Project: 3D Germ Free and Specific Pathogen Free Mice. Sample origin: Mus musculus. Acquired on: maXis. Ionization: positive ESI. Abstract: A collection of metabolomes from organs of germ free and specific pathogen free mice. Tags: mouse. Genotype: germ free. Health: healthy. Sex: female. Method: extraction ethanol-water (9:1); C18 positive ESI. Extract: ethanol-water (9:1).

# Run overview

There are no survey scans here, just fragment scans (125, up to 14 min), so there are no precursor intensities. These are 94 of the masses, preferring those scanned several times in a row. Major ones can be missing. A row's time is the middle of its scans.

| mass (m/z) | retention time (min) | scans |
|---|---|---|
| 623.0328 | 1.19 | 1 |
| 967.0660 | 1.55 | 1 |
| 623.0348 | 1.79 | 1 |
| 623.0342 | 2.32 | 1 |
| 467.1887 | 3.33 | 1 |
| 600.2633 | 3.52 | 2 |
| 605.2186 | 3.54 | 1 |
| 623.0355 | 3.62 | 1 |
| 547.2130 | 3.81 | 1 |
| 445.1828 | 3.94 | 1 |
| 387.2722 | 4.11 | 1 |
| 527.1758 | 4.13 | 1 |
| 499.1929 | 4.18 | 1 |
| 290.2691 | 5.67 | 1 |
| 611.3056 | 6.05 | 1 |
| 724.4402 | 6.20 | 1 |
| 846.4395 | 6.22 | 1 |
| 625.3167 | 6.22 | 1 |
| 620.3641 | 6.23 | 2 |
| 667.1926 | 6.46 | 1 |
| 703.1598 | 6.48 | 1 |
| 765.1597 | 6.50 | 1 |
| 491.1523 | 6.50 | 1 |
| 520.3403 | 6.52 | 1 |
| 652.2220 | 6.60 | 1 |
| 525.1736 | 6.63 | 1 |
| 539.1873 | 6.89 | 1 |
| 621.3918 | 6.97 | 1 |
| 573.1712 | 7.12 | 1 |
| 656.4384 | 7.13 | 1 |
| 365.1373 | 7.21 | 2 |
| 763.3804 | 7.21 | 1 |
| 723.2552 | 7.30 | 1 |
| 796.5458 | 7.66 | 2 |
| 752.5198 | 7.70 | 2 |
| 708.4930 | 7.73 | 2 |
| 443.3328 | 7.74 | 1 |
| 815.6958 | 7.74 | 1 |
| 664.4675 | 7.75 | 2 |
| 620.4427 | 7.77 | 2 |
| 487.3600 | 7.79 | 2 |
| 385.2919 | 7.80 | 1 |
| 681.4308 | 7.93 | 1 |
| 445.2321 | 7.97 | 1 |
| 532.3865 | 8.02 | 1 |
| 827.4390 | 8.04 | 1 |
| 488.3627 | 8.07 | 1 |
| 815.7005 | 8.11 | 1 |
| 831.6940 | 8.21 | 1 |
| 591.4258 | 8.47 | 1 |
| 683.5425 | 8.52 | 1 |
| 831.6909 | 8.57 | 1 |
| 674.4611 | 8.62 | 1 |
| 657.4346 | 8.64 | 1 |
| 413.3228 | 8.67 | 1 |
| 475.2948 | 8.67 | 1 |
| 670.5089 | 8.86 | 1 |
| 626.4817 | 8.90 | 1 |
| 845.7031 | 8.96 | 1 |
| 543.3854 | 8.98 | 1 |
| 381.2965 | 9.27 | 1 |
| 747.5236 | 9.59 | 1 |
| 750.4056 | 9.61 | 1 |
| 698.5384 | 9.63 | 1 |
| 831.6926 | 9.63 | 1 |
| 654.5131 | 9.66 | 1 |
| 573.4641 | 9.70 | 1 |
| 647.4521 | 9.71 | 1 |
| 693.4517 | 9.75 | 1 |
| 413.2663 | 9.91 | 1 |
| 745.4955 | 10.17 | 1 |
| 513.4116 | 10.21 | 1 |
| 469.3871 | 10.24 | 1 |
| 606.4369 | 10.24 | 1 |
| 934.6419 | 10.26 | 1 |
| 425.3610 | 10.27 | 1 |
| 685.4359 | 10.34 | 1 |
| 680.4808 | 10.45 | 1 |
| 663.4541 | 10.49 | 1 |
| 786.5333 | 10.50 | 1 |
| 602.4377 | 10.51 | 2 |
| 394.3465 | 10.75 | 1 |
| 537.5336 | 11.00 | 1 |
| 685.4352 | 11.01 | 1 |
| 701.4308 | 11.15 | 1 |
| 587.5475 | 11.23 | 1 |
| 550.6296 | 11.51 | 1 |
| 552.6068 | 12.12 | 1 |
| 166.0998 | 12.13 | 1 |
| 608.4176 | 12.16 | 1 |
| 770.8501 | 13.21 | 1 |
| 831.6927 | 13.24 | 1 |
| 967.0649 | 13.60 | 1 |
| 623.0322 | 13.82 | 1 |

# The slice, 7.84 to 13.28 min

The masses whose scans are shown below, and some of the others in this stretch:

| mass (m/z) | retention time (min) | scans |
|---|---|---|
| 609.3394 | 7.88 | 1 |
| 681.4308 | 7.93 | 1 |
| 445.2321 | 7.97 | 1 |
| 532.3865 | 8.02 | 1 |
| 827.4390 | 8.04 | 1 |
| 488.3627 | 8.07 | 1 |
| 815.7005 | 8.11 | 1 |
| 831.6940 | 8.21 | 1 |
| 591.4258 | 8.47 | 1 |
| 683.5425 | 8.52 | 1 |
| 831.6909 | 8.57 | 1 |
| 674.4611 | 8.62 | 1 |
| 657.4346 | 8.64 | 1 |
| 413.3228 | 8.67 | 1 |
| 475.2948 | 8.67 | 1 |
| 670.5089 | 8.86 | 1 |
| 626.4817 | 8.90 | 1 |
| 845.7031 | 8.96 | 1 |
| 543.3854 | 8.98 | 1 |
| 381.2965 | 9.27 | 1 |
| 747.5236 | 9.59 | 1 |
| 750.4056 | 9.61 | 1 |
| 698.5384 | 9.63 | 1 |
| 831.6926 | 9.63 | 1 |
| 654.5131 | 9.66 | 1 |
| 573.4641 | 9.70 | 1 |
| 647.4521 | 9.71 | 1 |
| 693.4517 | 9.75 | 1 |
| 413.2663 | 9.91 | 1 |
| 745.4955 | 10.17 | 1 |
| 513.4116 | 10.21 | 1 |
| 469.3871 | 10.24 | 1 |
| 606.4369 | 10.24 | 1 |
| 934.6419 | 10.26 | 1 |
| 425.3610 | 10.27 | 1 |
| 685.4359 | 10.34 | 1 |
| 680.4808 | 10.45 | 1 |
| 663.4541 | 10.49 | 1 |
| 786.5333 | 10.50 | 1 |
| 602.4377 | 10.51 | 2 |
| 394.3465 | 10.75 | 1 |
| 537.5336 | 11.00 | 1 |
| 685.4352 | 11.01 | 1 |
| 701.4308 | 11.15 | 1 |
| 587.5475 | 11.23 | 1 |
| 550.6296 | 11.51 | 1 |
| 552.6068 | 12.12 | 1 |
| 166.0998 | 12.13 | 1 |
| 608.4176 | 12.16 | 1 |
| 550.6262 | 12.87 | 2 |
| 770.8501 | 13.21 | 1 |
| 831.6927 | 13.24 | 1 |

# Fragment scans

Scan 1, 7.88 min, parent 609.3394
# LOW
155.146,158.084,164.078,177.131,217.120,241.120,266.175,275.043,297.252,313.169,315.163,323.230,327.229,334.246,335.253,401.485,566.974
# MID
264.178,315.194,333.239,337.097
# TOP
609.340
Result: Ion formula probably C34H50NaO8+. This ion alone may not settle the call.

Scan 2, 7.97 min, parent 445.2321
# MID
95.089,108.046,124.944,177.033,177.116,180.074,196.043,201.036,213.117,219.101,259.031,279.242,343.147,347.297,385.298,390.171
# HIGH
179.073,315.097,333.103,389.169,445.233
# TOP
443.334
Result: Ion formula probably C20H39NaO7P+. A better scan would help confirm this. Much of the strong signal is not assigned to this ion.

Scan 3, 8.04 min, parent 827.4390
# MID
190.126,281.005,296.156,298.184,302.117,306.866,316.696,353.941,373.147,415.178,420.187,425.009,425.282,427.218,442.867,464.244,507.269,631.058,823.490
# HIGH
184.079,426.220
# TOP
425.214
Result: Ion formula probably C40H68NaO16+. A better scan would help confirm this. (p = 0.80).
Peaks: 425.214 C20H34NaO8+

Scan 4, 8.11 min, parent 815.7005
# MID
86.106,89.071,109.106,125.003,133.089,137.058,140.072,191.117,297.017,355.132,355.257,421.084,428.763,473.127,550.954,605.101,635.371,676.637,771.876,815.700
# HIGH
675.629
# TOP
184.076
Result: Ion C47H96N2O6P+, likely [M+H]+ of C47H95N2O6P; structure open. (p = 0.81). Class: Sphingolipids.
Peaks: 89.071 C3H9N2O+; 184.076 C12H10NO+; 191.117 C11H15N2O+; 676.637 C40H87NO4P+; 815.700 precursor

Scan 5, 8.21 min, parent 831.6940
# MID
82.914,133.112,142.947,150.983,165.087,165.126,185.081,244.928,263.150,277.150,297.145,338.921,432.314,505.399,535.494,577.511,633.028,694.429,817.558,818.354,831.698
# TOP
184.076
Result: A weak lead: SM 42:0;O4, C47H97N2O8P, [M+H-H2O]+. (p = 0.58).
Peaks: 165.087 C5H13N2O4+; 184.076 C12H10NO+; 505.399 C28H58O5P+; 535.494 C30H68N2O3P+; 831.698 precursor

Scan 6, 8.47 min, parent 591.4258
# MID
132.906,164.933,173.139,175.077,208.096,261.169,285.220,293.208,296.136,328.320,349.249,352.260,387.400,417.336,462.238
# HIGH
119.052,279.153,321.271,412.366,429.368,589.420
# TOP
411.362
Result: The ion is C35H59O7+. A better scan would help confirm this. Much of the strong signal is not assigned to this ion.

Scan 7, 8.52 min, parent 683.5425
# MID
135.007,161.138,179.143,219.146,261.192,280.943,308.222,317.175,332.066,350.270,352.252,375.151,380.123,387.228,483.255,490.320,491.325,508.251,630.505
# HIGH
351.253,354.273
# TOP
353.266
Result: Ion formula probably C38H76NaO8+. A better scan would help confirm this. (p = 0.80).
Peaks: 179.143 C12H19O+; 353.266 C19H38NaO4+

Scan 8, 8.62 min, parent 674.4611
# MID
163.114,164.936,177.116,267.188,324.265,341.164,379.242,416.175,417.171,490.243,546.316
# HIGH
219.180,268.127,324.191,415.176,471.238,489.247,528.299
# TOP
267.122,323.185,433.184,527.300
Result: [M+NH4]+ of C39H60O8, probably CC(C)(C)c1cc(CCC(=O)OCC(CO)(CO)COC(=O)CCc2cc(C(C)(C)C)c(O)c(C(C)(C)C)c2)cc(C(C)(C)C)c1O. (p = 0.72). Class: Benzene and substituted derivatives. A better scan would help confirm this.
Peaks: 267.122 C14H19O5+; 323.185 C18H27O5+; 433.184 C23H29O8+; 489.247 C27H37O8+; 490.243 C26H36NO8+
Candidates for C39H60O8 [M+NH4]+, with the chance of each: 72% CC(C)(C)c1cc(CCC(=O)OCC(CO)(CO)COC(=O)CCc2cc(C(C)(C)C)c(O)c(C(C)(C)C)c2)cc(C(C)(C)C)c1O; 28% none of these

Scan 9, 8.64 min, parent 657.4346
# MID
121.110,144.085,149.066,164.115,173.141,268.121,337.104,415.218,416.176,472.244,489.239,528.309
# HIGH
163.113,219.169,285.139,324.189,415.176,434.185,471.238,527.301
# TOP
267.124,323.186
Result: Appears at about the same time as scan 8, and together they fit one molecule, C39H60O8, as [M+NH4]+ there and [M+H]+ here. That would make the ion C39H61O8+.

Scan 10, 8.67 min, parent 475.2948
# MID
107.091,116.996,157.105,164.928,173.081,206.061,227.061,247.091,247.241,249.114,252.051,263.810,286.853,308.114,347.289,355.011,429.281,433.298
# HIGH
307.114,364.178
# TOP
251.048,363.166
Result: Ion formula probably C28H44O4P+. A better scan would help confirm this. Much of the strong signal is not assigned to this ion.

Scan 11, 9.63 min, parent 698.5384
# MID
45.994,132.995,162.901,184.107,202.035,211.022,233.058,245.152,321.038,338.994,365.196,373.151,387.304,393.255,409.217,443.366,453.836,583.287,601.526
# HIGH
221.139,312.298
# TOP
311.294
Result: Ion formula probably C36H76NO11+. A better scan would help confirm this. (p = 0.72).
Peaks: 202.035 C7H8NO6+; 221.139 C10H21O5+; 311.294 C20H39O2+; 365.196 C20H29O6+
Candidates for C36H72O11 [M+NH4]+, with the chance of each: 28% CCCCCCCCCCCCCCCCCC(=O)OCCOCCOCCOCCOCCOCCOCCOCCOCCO; 72% none of these

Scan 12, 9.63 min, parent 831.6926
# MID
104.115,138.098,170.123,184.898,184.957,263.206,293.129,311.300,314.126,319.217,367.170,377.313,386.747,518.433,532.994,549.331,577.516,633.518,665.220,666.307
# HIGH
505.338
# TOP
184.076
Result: A weak lead: SM 42:0;O4, C47H97N2O8P, [M+H-H2O]+.

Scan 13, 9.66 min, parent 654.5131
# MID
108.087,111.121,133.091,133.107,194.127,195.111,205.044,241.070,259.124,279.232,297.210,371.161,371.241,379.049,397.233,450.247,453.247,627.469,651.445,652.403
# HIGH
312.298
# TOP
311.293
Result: Ion C34H72NO10+, likely [M+NH4]+ of C34H68O10; structure open. (p = 0.75). Class: Fatty Acyls.
Peaks: 241.070 C11H13O6+; 279.232 C18H31O2+; 311.293 C20H39O2+
Candidates for C34H68O10 [M+NH4]+, with the chance of each: 38% CCCCCCCCCCCCCCCCCC(=O)OCCOCCOCCOCCOCCOCCOCCOCCO; 4% CC(C)CCCCCCCCCCCCCCC(=O)OCCOCCOCCOCCOCCOCCOCCOCCO; 58% none of these

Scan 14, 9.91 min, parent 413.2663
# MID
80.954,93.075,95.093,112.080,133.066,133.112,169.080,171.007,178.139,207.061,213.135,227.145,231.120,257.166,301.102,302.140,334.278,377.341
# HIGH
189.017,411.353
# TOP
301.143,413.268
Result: Tentatively Dioctyl Phthalate, CCCCCCCCOC(=O)c1ccccc1C(=O)OCCCCCCCC or a related isomer (C24H38O4, [M+Na]+).

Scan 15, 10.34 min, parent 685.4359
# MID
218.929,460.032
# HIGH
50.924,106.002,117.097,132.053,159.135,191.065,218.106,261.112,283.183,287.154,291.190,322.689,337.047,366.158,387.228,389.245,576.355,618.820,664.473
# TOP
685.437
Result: The ion is C42H63NaO4P+. This ion alone may not settle the call.

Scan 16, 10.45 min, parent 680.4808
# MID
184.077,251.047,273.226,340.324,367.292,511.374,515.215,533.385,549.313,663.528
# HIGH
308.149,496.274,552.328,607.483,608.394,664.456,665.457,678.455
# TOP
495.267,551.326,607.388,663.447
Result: Ion formula probably C42H67NO4P+.

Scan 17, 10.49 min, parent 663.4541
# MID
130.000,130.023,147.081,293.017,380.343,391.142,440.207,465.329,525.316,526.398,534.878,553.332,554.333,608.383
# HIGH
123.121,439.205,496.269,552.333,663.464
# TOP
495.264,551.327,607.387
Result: Tentatively Tris(2,4-di-tert-butylphenyl)phosphate, CC(C)(C)c1ccc(OP(=O)(Oc2ccc(C(C)(C)C)cc2C(C)(C)C)Oc2ccc(C(C)(C)C)cc2C(C)(C)C)c(C(C)(C)C)c1 or a related isomer (C42H63O4P, [M+H]+). (p = 0.58). Class: Organic phosphoric acids and derivatives.
Peaks: 147.081 C10H11O+; 439.205 C26H32O4P+; 495.264 C30H40O4P+; 525.316 C32H46O4P+; 551.327 C34H48O4P+; 607.387 C38H56O4P+
Candidates for C42H63O4P [M+H]+, with the chance of each: 18% Tris(2,4-di-tert-butylphenyl)phosphate, CC(C)(C)c1ccc(OP(=O)(Oc2ccc(C(C)(C)C)cc2C(C)(C)C)Oc2ccc(C(C)(C)C)cc2C(C)(C)C)c(C(C)(C)C)c1; 4% tris(2,5-ditert-butylphenyl) phosphate, CC(C)(C)c1ccc(C(C)(C)C)c(OP(=O)(Oc2cc(C(C)(C)C)ccc2C(C)(C)C)Oc2cc(C(C)(C)C)ccc2C(C)(C)C)c1; 78% none of these

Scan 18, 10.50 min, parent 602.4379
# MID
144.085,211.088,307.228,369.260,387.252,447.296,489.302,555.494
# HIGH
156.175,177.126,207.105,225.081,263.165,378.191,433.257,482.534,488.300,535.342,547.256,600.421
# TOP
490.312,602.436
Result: Ion formula probably C34H61NNaO6+. A better scan would help confirm this. (p = 0.80).
Peaks: 156.175 C10H22N+; 177.126 C10H18NaO+; 207.105 C15H13N+•; 263.165 C16H23O3+; 307.228 C19H31O3+; 369.260 C19H38NaO5+; 378.191 C18H29NNaO6+; 387.252 C22H36NaO4+; 433.257 C23H38NaO6+; 447.296 C24H42NNaO5+•; 488.300 C26H43NNaO6+; 490.312 C26H45NNaO6+; 602.436 precursor

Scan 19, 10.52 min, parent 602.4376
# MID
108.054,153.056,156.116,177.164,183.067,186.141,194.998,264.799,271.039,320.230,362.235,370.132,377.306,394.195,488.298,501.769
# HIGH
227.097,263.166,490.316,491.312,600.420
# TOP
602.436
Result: Ion formula probably C34H61NNaO6+. A better scan would help confirm this.

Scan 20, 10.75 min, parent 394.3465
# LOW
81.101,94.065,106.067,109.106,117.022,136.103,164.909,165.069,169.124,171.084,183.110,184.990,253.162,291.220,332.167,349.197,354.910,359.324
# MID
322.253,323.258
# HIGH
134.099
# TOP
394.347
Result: Ion C28H44N+, likely [M+H]+ of C28H43N; structure open.

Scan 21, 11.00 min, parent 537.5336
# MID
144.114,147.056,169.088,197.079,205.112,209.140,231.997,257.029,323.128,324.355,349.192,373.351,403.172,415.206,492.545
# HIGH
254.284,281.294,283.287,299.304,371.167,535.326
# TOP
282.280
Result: Ion formula probably C34H69N2O2+. Much of the strong signal is not assigned to this ion.

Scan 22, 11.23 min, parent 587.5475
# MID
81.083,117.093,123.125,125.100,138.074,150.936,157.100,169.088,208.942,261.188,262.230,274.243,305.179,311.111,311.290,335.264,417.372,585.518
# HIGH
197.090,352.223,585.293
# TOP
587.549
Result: Ion formula probably C36H72N2NaO2+. This ion alone may not settle the call.

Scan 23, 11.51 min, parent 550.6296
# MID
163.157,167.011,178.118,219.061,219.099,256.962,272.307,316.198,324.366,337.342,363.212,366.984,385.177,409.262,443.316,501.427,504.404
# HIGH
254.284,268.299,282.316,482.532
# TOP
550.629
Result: Ion formula probably C38H80N+. A better scan would help confirm this. Much of the strong signal is not assigned to this ion.

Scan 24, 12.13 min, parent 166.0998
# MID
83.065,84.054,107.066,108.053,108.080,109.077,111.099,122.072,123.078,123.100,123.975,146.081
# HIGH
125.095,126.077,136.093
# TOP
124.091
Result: Fragments with one fitting formula: 109.077 C6H9N2+.

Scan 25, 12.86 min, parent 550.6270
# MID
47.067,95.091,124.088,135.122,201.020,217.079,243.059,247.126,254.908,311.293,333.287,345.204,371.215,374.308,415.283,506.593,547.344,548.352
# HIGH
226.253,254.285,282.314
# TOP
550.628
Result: Ion formula probably C38H80N+. Much of the strong signal is not assigned to this ion.

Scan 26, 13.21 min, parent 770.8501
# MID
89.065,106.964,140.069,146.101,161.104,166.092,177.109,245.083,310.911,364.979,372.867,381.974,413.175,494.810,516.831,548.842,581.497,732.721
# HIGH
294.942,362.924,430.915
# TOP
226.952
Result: Likely salt cluster ion. A better scan would help confirm this. (p = 0.88)

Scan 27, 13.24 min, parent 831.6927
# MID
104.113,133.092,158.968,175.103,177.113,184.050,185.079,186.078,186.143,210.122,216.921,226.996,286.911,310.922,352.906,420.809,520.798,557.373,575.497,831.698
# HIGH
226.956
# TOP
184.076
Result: A weak lead: SM 42:0;O4, C47H97N2O8P, [M+H-H2O]+. (p = 0.60).
Peaks: 184.076 C12H10NO+; 831.698 precursor

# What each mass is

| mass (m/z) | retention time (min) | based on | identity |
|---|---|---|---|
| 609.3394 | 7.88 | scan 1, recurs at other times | tentatively C34H50NaO8+ (perhaps background, or a peak's tail) |
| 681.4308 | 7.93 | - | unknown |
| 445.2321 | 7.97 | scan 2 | tentatively C20H39NaO7P+ (the spectrum may be mixed) |
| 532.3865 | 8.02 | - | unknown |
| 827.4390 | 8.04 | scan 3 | tentatively C40H68NaO16+ |
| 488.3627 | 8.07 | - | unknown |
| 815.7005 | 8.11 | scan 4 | probably C47H95N2O6P [M+H]+ |
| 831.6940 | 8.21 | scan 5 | tentatively SM 42:0;O4, C47H97N2O8P [M+H-H2O]+ |
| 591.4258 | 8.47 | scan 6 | probably C35H59O7+ (the spectrum may be mixed) |
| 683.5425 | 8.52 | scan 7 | tentatively C38H76NaO8+ |
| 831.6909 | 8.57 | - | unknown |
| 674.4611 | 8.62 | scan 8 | likely CC(C)(C)c1cc(CCC(=O)OCC(CO)(CO)COC(=O)CCc2cc(C(C)(C)C)c(O)c(C(C)(C)C)c2)cc(C(C)(C)C)c1O, C39H60O8 [M+NH4]+, usually a lab contaminant |
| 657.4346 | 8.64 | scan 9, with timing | probably [M+H]+ of the molecule that gives 674.4611 (C39H60O8), usually a lab contaminant |
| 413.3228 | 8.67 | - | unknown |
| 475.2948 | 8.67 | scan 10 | tentatively C28H44O4P+ (the spectrum may be mixed) |
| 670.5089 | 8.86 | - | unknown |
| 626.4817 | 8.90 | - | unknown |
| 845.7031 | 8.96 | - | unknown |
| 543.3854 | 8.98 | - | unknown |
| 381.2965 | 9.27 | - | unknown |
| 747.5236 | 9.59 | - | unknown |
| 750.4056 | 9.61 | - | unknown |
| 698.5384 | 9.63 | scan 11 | tentatively C36H76NO11+ |
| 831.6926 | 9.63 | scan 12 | tentatively SM 42:0;O4, C47H97N2O8P [M+H-H2O]+ |
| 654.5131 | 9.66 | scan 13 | probably C34H68O10 [M+NH4]+ |
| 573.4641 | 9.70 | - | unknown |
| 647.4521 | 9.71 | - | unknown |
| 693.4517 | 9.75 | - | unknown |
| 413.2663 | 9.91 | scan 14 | tentatively Dioctyl Phthalate or an isomer, C24H38O4 [M+Na]+, usually a lab contaminant |
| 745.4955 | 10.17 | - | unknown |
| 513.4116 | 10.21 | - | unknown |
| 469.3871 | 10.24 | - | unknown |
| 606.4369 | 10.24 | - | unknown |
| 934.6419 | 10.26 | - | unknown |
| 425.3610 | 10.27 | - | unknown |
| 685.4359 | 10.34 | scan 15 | probably C42H63NaO4P+ |
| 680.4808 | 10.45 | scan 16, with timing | probably [M+NH4]+ of the molecule that gives 663.4541 (tentatively Tris(2,4-di-tert-butylphenyl)phosphate or an isomer), usually a lab contaminant |
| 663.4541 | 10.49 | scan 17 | tentatively Tris(2,4-di-tert-butylphenyl)phosphate or an isomer, C42H63O4P [M+H]+, usually a lab contaminant |
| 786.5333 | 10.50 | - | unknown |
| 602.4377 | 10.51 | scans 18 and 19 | tentatively C34H61NNaO6+ |
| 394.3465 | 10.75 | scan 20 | probably C28H43N [M+H]+ |
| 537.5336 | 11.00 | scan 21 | tentatively C34H69N2O2+ (the spectrum may be mixed) |
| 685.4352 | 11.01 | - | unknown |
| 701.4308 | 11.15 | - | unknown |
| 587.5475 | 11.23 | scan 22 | tentatively C36H72N2NaO2+ |
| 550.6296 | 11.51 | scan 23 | tentatively C38H80N+ (the spectrum may be mixed) |
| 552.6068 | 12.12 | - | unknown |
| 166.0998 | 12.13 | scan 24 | unknown |
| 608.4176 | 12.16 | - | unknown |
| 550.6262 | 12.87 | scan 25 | tentatively C38H80N+ (the spectrum may be mixed) |
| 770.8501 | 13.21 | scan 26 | probably a salt cluster ion |
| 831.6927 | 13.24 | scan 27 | tentatively SM 42:0;O4, C47H97N2O8P [M+H-H2O]+ |

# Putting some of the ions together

- At 8.62 min, 2 masses probably come from one molecule, likely CC(C)(C)c1cc(CCC(=O)OCC(CO)(CO)COC(=O)CCc2cc(C(C)(C)C)c(O)c(C(C)(C)C)c2)cc(C(C)(C)C)c1O (C39H60O8), usually a lab contaminant: 674.4611 [M+NH4]+ and 657.4346 [M+H]+.
- At 10.49 min, 2 masses probably come from one molecule, tentatively Tris(2,4-di-tert-butylphenyl)phosphate or an isomer (C42H63O4P), usually a lab contaminant: 663.4541 [M+H]+ and 680.4808 [M+NH4]+.